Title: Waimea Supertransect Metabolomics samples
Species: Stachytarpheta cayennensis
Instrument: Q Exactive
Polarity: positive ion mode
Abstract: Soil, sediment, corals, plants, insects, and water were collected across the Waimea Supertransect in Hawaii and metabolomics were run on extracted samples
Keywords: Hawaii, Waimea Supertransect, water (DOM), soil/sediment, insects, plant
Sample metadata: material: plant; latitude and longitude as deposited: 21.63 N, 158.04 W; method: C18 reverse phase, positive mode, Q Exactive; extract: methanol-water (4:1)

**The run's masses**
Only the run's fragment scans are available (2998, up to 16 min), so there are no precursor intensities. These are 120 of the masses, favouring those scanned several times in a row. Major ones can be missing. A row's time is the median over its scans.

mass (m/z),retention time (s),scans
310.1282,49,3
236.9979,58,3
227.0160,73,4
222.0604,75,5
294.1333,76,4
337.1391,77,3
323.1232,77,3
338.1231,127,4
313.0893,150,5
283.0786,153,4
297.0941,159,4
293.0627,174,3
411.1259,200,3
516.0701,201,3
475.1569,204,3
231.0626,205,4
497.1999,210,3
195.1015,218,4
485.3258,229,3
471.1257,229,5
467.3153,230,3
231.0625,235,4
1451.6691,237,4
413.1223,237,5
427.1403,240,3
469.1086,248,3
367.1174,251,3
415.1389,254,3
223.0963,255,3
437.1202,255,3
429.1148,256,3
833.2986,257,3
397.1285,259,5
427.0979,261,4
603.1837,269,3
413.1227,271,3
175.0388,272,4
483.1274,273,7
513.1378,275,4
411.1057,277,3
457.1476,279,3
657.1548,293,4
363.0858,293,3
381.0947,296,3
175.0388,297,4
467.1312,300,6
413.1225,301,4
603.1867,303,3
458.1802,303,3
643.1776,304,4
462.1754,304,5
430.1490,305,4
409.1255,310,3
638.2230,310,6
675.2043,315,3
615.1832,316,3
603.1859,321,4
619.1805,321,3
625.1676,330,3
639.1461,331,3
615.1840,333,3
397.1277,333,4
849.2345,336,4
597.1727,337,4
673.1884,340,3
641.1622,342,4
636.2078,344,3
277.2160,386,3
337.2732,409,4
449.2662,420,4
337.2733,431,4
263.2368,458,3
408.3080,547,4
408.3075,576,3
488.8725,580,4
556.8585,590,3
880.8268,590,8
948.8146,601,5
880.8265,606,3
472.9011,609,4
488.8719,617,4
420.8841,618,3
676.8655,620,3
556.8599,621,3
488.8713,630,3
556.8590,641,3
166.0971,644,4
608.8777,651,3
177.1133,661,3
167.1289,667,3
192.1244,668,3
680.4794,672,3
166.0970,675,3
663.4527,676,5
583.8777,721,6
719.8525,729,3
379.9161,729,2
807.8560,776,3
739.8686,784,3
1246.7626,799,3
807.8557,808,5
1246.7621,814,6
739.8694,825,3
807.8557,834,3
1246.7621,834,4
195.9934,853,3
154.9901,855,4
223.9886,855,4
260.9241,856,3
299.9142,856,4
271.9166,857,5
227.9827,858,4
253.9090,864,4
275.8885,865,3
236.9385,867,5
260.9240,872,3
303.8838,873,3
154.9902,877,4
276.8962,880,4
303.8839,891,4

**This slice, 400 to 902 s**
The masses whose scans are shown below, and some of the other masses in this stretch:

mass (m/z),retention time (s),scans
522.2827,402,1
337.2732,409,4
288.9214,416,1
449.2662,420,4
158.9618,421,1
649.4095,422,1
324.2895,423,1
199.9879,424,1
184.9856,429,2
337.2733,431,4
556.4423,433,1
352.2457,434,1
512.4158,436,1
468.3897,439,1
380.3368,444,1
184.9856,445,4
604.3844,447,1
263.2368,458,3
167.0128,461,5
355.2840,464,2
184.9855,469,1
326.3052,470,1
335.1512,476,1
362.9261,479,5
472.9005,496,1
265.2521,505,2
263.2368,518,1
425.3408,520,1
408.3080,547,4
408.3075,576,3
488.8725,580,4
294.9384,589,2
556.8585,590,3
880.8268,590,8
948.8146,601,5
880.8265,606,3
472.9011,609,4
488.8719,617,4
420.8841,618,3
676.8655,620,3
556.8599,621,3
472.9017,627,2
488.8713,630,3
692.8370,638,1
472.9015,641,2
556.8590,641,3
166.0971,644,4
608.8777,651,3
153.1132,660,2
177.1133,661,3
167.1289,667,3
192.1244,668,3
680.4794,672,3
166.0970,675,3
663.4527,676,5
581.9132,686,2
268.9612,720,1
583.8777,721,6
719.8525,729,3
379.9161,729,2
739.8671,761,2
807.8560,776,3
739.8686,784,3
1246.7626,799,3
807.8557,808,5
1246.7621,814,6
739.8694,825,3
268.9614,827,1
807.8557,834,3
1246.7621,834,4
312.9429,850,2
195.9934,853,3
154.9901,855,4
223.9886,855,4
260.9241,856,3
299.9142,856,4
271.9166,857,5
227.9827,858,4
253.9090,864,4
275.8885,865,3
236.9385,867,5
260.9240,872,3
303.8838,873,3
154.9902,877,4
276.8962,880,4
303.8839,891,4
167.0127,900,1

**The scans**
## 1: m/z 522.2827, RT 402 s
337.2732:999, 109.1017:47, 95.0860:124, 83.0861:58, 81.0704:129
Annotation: The ion is C24H45NO9P+.

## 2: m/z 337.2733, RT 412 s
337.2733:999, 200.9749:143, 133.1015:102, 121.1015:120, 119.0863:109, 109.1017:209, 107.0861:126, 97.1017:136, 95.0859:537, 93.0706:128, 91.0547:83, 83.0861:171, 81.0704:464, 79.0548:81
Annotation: C21H37O3+; most likely C21H38O4 as [M+H-H2O]+. No structure assigned. Estimated probability 0.87.
Fragment ions: 337.2733 C21H37O3+ (precursor); 133.1015 C10H13+; 121.1015 C9H13+; 119.0863 C9H11+; 109.1017 C8H13+; 107.0861 C8H11+; 97.1017 C7H13+; 95.0859 C7H11+; 93.0706 C7H9+; 91.0547 C7H7+; 83.0861 C6H11+; 81.0704 C6H9+; 79.0548 C6H7+

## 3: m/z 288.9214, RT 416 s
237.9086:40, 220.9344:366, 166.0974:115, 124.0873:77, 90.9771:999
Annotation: Likely inorganic or metal-containing ion. Estimated probability 0.80.

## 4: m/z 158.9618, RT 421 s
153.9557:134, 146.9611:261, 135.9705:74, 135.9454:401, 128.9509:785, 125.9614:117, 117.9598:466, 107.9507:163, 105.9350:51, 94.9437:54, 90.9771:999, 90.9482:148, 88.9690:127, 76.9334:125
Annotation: Likely salt cluster ion. Estimated probability 0.80.

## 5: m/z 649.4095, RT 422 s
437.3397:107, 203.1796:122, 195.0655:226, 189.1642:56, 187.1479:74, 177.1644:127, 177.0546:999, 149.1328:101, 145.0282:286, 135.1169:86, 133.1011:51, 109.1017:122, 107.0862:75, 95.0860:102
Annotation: [M+H]+ of C40H56O7; a weak lead is COc1cc(C=CC(=O)OC2C(O)CC3(C)C(CCC4(C)C3CC=C3C5C(C)C(C)CCC5(C(=O)O)CCC34C)C2(C)C)ccc1O or something close to it. Estimated probability 0.51.
Ranked candidates for C40H56O7 [M+H]+: COc1cc(C=CC(=O)OC2C(O)CC3(C)C(CCC4(C)C3CC=C3C5C(C)C(C)CCC5(C(=O)O)CCC34C)C2(C)C)ccc1O, p=0.05; COc1cc(C=CC(=O)OCC23CCC4(C(=O)O)CCC(C)C(C)C4C2=CCC2C4(C)CCC(O)C(C)(C)C4CCC23C)ccc1O, p=0.05; Eucalyptolic acid, COc1cc(C=CC(=O)OC2C(O)CC3(C)C(CCC4(C)C3CC=C3C5CC(C)(C)CCC5(C(=O)O)CCC34C)C2(C)C)ccc1O, p=0.04; COc1cc(C=CC(=O)OCC23CCC4(C(=O)O)CCC(C)(C)CC4C2=CCC2C4(C)CCC(O)C(C)(C)C4CCC23C)ccc1O, p=0.04; none of these, p=0.82
Fragment ions: 203.1796 C15H23+; 195.0655 C10H11O4+; 189.1642 C14H21+; 187.1479 C14H19+; 177.1644 C13H21+; 177.0546 C10H9O3+; 149.1328 C11H17+; 145.0282 C9H5O2+; 135.1169 C10H15+; 133.1011 C10H13+; 109.1017 C8H13+; 107.0862 C8H11+; 95.0860 C7H11+

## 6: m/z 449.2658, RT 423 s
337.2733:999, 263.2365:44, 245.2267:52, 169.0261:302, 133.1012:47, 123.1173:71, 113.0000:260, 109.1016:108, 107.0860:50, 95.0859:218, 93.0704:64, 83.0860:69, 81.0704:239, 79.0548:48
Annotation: C22H42O7P+; most likely C22H41O7P as [M+H]+. No structure assigned. Estimated probability 0.97.
Ranked candidates for C22H41O7P [M+H]+: CCCCCC=CCC=CCCCCCCCC(=O)OCC(O)COP(=O)(O)OC, p=0.44; CCCCCC=CCC=CCCCCCCCC(=O)OC(CO)COP(=O)(O)OC (in silico), p=0.05; none of these, p=0.51
Fragment ions: 245.2267 C18H29+; 169.0261 C4H10O5P+; 133.1012 C10H13+; 123.1173 C9H15+; 113.0000 CH6O4P+; 109.1016 C8H13+; 107.0860 C8H11+; 95.0859 C7H11+; 93.0704 C7H9+; 83.0860 C6H11+; 81.0704 C6H9+; 79.0548 C6H7+

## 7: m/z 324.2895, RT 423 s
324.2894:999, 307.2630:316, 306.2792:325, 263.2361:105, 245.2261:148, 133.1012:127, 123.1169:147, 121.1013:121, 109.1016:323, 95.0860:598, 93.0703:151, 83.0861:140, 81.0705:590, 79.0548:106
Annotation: C20H38NO2+; most likely C20H37NO2 as [M+H]+. No structure assigned. Estimated probability 0.97.
Fragment ions: 324.2894 C20H38NO2+ (precursor); 307.2630 C20H35O2+ (NH3 lost); 306.2792 C20H36NO+ (H2O lost); 245.2261 C18H29+; 133.1012 C10H13+; 123.1169 C9H15+; 121.1013 C9H13+; 109.1016 C8H13+; 95.0860 C7H11+; 93.0703 C7H9+; 83.0861 C6H11+; 81.0705 C6H9+; 79.0548 C6H7+

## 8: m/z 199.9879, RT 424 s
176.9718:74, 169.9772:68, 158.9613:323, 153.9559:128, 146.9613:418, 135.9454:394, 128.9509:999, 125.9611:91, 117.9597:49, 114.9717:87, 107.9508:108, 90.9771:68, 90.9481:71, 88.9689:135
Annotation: Likely inorganic or metal-containing ion. Estimated probability 0.80.

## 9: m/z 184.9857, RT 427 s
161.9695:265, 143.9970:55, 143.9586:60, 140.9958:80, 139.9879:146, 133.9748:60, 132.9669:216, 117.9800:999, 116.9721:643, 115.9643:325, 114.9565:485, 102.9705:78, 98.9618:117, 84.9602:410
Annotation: Likely inorganic or metal-containing ion. Estimated probability 0.80.

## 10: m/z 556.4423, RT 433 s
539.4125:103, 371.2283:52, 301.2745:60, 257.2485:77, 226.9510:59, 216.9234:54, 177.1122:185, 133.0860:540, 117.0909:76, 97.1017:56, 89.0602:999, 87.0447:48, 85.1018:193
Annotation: [M+NH4]+ of C28H58O9; a weak lead is Octaethylene glycol monododecyl ether, CCCCCCCCCCCCOCCOCCOCCOCCOCCOCCOCCOCCO or something close to it. Estimated probability 0.58.
Fragment ions: 371.2283 C16H35O9+ (C12H27N lost); 301.2745 C18H37O3+; 257.2485 C16H33O2+; 177.1122 C8H17O4+; 133.0860 C6H13O3+; 117.0909 C6H13O2+; 97.1017 C7H13+; 89.0602 C4H9O2+; 87.0447 C4H7O2+; 85.1018 C6H13+

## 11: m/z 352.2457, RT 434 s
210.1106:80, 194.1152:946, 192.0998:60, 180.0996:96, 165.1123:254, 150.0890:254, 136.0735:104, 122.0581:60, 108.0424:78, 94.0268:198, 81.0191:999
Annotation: C18H35NNaO4+; most likely C18H35NO4 as [M+Na]+. No structure assigned. Estimated probability 0.78.
Ranked candidates for C18H35NO4 [M+Na]+: CCCCCCCCC1OOC(CCCCCCCC(N)=O)O1 (in silico), p=0.19; none of these, p=0.81
Fragment ions: 210.1106 C9H17NNaO3+ (C9H18O lost); 194.1152 C9H17NNaO2+ (C9H18O2 lost); 192.0998 C9H15NNaO2+ (C9H20O2 lost); 180.0996 C8H15NNaO2+ (C10H20O2 lost); 165.1123 C7H17O4+ (C11H18NNa lost); 150.0890 C7H13NNaO+; 136.0735 C6H11NNaO+; 122.0581 C5H9NNaO+; 108.0424 C4H7NNaO+; 94.0268 C3H5NNaO+

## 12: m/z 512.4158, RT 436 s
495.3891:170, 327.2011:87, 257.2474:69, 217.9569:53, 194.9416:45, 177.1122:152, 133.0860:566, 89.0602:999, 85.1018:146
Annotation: Likely Dodecylheptaglycol, CCCCCCCCCCCCOCCOCCOCCOCCOCCOCCOCCO or a close isomer (C26H54O8, [M+NH4]+). Estimated probability 0.70.
Fragment ions: 495.3891 C26H55O8+ (NH3 lost); 327.2011 C14H31O8+ (C12H27N lost); 257.2474 C16H33O2+; 177.1122 C8H17O4+; 133.0860 C6H13O3+; 89.0602 C4H9O2+; 85.1018 C6H13+

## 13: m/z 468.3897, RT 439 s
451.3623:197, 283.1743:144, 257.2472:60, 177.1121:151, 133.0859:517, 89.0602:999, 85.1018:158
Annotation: C24H54NO7+; most likely C24H50O7 as [M+NH4]+. No structure assigned. Estimated probability 0.82.
Ranked candidates for C24H50O7 [M+NH4]+: Hexaethylene glycol monododecyl ether, CCCCCCCCCCCCOCCOCCOCCOCCOCCOCCO, p=0.38; CCCCCCCCCCC(C)OCCOCCOCCOCCOCCOCCO (in silico), p=0.05; none of these, p=0.57
Fragment ions: 257.2472 C16H33O2+; 85.1018 C6H13+

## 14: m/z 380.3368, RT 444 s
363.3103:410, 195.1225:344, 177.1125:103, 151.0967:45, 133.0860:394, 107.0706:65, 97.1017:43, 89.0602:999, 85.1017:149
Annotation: Likely 3,6,9,12-Tetraoxatetracosan-1-ol, CCCCCCCCCCCCOCCOCCOCCOCCO or a close isomer (C20H42O5, [M+NH4]+). Estimated probability 0.83.
Fragment ions: 363.3103 C20H43O5+ (NH3 lost); 195.1225 C8H19O5+ (C12H27N lost); 151.0967 C6H15O4+; 107.0706 C4H11O3+; 97.1017 C7H13+; 85.1017 C6H13+

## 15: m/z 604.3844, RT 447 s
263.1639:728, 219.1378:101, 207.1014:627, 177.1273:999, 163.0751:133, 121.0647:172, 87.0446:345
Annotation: Likely Cc1cc(CCC(=O)OCCOCCOCCOC(=O)CCc2cc(C)c(O)c(C(C)(C)C)c2)cc(C(C)(C)C)c1O (C34H50O8, [M+NH4]+). Estimated probability 0.85. Likely class: Benzene and substituted derivatives.
Ranked candidates for C34H50O8 [M+NH4]+: Cc1cc(CCC(=O)OCCOCCOCCOC(=O)CCc2cc(C)c(O)c(C(C)(C)C)c2)cc(C(C)(C)C)c1O, p=0.85; none of these, p=0.15
Fragment ions: 263.1639 C16H23O3+ (piece *CCOC(=O)CCc1cc(C)c(O)c(C(C)(C)C)c1); 219.1378 C14H19O2+ (piece *C(=O)CCc1cc(C)c(O)c(C(C)(C)C)c1); 207.1014 C12H15O3+; 177.1273 C12H17O+ (piece *Cc1cc(C)c(O)c(C(C)(C)C)c1); 163.0751 C10H11O2+; 121.0647 C8H9O+; 87.0446 C4H7O2+

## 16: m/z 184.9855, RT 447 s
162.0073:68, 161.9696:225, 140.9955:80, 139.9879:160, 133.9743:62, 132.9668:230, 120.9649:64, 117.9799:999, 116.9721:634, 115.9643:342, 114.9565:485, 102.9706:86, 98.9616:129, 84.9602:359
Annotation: Likely inorganic or metal-containing ion. Estimated probability 0.80.

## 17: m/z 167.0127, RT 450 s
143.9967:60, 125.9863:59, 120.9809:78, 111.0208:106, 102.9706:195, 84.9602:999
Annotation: Likely inorganic or metal-containing ion. Estimated probability 0.80.

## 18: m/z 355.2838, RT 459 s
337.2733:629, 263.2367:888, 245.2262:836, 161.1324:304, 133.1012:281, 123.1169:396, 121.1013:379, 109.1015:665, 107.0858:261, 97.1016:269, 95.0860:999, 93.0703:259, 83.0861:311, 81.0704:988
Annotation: C21H39O4+; most likely C21H38O4 as [M+H]+. No structure assigned. Estimated probability 0.96.
Fragment ions: 337.2733 C21H37O3+ (H2O lost); 263.2367 C18H31O+ (C3H8O3 lost); 245.2262 C18H29+; 161.1324 C12H17+; 133.1012 C10H13+; 123.1169 C9H15+; 121.1013 C9H13+; 109.1015 C8H13+; 107.0858 C8H11+; 97.1016 C7H13+; 95.0860 C7H11+; 93.0703 C7H9+; 83.0861 C6H11+; 81.0704 C6H9+

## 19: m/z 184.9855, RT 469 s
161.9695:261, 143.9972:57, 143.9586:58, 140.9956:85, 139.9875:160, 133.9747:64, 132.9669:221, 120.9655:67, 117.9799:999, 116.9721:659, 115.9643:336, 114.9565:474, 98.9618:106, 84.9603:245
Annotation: Likely inorganic or metal-containing ion. Estimated probability 0.80.

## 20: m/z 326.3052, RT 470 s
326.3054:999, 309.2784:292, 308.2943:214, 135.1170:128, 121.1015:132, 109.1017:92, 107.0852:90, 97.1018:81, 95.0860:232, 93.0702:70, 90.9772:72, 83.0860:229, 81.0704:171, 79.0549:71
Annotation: The ion is C20H40NO2+. Estimated probability 1.00. Likely class: Organonitrogen compounds.
Fragment ions: 326.3054 C20H40NO2+ (precursor); 135.1170 C10H15+; 121.1015 C9H13+; 109.1017 C8H13+; 107.0852 C8H11+; 97.1018 C7H13+; 95.0860 C7H11+; 93.0702 C7H9+; 83.0860 C6H11+; 81.0704 C6H9+; 79.0549 C6H7+

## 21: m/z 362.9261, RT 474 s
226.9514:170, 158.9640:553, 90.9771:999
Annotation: Likely salt cluster ion. Estimated probability 0.94.

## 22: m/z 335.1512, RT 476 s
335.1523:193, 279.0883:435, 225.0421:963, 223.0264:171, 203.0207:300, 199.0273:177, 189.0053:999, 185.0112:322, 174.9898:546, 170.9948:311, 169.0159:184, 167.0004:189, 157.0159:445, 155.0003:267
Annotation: Probably not a sample metabolite as such: nickel adduct ion, NiC16H27N3O+. Estimated probability 0.84.

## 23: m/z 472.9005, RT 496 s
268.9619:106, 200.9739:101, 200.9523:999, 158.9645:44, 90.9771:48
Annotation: Likely inorganic or metal-containing ion. Estimated probability 0.80.

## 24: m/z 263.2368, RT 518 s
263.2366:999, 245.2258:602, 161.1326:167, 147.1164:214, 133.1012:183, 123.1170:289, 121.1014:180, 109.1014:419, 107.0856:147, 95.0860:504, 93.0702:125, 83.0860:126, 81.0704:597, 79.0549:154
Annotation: The ion is C18H31O+. Estimated probability 1.00.
Fragment ions: 263.2366 C18H31O+ (precursor); 161.1326 C12H17+ (C6H14O lost); 147.1164 C11H15+ (C7H16O lost); 133.1012 C10H13+ (C8H18O lost); 123.1170 C9H15+ (C9H16O lost); 121.1014 C9H13+ (C9H18O lost); 109.1014 C8H13+ (C10H18O lost); 107.0856 C8H11+ (C10H20O lost); 95.0860 C7H11+ (C11H20O lost); 93.0702 C7H9+ (C11H22O lost); 83.0860 C6H11+ (C12H20O lost); 81.0704 C6H9+ (C12H22O lost); 79.0549 C6H7+ (C12H24O lost)

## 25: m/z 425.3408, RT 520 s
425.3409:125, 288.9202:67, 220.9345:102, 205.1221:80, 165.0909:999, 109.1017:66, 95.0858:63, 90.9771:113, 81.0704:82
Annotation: C29H45O2+; most likely C29H44O2 as [M+H]+. No structure assigned. Estimated probability 0.88. Likely class: Prenol lipids.
Ranked candidates for C29H44O2 [M+H]+: alpha-Tocotrienol, CC(C)=CCCC(C)=CCCC(C)=CCCC1(C)CCc2c(C)c(O)c(C)c(C)c2O1, p=0.48; C=C(CCC=C(C)CCC=C(C)CCC=C(C)C)CCc1c(C)c(O)c(C)c(C)c1O, p=0.11; C=CC(=C(C)CCC=C(C)CCCC(C)C)C1(C)CCc2c(C)c(O)c(C)c(C)c2O1, p=0.05; none of these, p=0.36
Fragment ions: 425.3409 C29H45O2+ (precursor); 205.1221 C13H17O2+; 165.0909 C10H13O2+; 109.1017 C8H13+; 95.0858 C7H11+; 81.0704 C6H9+

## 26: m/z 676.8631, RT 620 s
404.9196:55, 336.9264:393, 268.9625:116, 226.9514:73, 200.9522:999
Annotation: Likely inorganic or metal-containing ion. Estimated probability 0.80.

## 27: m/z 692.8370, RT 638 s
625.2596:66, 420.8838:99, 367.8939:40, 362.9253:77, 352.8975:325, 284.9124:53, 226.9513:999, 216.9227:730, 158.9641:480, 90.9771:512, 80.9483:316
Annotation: Likely inorganic or metal-containing ion. Estimated probability 0.80.

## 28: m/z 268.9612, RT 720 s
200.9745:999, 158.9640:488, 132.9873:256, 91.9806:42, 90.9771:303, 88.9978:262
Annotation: Likely inorganic or metal-containing ion. Estimated probability 0.80.

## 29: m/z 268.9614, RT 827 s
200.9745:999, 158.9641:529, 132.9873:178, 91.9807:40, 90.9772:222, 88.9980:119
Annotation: Likely inorganic or metal-containing ion. Estimated probability 0.80.

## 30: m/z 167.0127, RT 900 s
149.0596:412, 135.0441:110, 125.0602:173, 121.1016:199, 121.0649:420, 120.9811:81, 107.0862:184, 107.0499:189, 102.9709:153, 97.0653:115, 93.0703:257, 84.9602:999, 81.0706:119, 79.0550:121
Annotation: No annotation.

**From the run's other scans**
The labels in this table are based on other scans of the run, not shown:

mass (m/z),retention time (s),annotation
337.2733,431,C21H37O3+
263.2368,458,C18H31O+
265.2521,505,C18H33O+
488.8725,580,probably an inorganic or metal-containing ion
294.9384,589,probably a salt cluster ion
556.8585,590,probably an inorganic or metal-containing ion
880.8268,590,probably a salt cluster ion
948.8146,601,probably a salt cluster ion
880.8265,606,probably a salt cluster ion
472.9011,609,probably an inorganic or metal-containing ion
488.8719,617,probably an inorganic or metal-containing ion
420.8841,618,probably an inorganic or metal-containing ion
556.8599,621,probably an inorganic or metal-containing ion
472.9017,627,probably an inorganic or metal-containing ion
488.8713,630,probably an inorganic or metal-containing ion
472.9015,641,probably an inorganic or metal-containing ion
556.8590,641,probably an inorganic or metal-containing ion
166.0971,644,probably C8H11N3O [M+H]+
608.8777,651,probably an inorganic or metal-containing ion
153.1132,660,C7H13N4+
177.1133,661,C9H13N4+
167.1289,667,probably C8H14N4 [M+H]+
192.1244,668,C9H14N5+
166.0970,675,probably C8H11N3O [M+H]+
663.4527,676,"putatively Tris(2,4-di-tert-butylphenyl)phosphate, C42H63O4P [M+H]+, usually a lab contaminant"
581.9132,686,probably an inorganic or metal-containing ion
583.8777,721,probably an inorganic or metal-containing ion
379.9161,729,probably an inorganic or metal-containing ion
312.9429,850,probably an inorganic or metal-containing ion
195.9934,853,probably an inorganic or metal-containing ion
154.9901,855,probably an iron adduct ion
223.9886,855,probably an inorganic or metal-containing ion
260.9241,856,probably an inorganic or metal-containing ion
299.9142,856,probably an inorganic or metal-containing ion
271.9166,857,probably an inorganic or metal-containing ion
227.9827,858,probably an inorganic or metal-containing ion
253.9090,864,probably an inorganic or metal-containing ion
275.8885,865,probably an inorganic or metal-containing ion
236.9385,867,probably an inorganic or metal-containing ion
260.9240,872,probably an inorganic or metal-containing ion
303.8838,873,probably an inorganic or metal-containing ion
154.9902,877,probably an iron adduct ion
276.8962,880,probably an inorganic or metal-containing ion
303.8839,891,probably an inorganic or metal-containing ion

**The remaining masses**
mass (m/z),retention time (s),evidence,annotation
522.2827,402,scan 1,probably C24H45NO9P+
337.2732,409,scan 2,probably C21H38O4 [M+H-H2O]+
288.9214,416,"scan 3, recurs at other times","probably an inorganic or metal-containing ion (perhaps background, or a peak's tail)"
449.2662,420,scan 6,probably C22H41O7P [M+H]+
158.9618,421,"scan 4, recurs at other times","probably a salt cluster ion (perhaps background, or a peak's tail)"
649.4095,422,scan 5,"tentatively COc1cc(C=CC(=O)OC2C(O)CC3(C)C(CCC4(C)C3CC=C3C5C(C)C(C)CCC5(C(=O)O)CCC34C)C2(C)C)ccc1O or an isomer, C40H56O7 [M+H]+"
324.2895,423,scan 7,probably C20H37NO2 [M+H]+
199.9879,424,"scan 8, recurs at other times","probably an inorganic or metal-containing ion (perhaps background, or a peak's tail)"
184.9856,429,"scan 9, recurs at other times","probably an inorganic or metal-containing ion (perhaps background, or a peak's tail)"
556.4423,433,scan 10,"tentatively Octaethylene glycol monododecyl ether or an isomer, C28H58O9 [M+NH4]+, usually a lab contaminant"
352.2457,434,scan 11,probably C18H35NO4 [M+Na]+
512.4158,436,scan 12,"likely Dodecylheptaglycol or an isomer, C26H54O8 [M+NH4]+, usually a lab contaminant"
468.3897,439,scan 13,probably C24H50O7 [M+NH4]+
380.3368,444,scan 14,"likely 3,6,9,12-Tetraoxatetracosan-1-ol or an isomer, C20H42O5 [M+NH4]+, usually a lab contaminant"
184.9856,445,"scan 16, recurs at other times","probably an inorganic or metal-containing ion (perhaps background, or a peak's tail)"
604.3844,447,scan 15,"likely Cc1cc(CCC(=O)OCCOCCOCCOC(=O)CCc2cc(C)c(O)c(C(C)(C)C)c2)cc(C(C)(C)C)c1O, C34H50O8 [M+NH4]+, usually a lab contaminant"
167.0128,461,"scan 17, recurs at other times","probably an inorganic or metal-containing ion (perhaps background, or a peak's tail)"
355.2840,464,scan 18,probably C21H38O4 [M+H]+
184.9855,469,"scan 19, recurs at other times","probably an inorganic or metal-containing ion (perhaps background, or a peak's tail)"
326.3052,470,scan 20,C20H40NO2+
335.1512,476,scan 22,probably a nickel adduct ion
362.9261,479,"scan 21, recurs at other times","probably a salt cluster ion (perhaps background, or a peak's tail)"
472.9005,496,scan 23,probably an inorganic or metal-containing ion
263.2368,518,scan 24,C18H31O+
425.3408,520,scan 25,probably C29H44O2 [M+H]+
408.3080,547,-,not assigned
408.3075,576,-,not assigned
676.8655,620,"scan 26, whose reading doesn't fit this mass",not assigned
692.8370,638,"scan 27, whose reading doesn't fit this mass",not assigned
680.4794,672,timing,"probably [M+NH4]+ of the molecule that gives 663.4527 (putatively Tris(2,4-di-tert-butylphenyl)phosphate), usually a lab contaminant"
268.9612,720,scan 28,probably an inorganic or metal-containing ion
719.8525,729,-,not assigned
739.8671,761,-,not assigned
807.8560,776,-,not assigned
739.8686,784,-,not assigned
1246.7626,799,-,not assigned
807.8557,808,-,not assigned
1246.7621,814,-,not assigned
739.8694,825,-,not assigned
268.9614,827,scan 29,probably an inorganic or metal-containing ion
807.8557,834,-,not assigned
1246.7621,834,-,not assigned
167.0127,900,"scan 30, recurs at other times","not assigned (perhaps background, or a peak's tail)"

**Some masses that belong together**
- At 676 s, 2 masses probably come from one molecule, putatively Tris(2,4-di-tert-butylphenyl)phosphate (C42H63O4P), usually a lab contaminant: 663.4527 [M+H]+ and 680.4794 [M+NH4]+.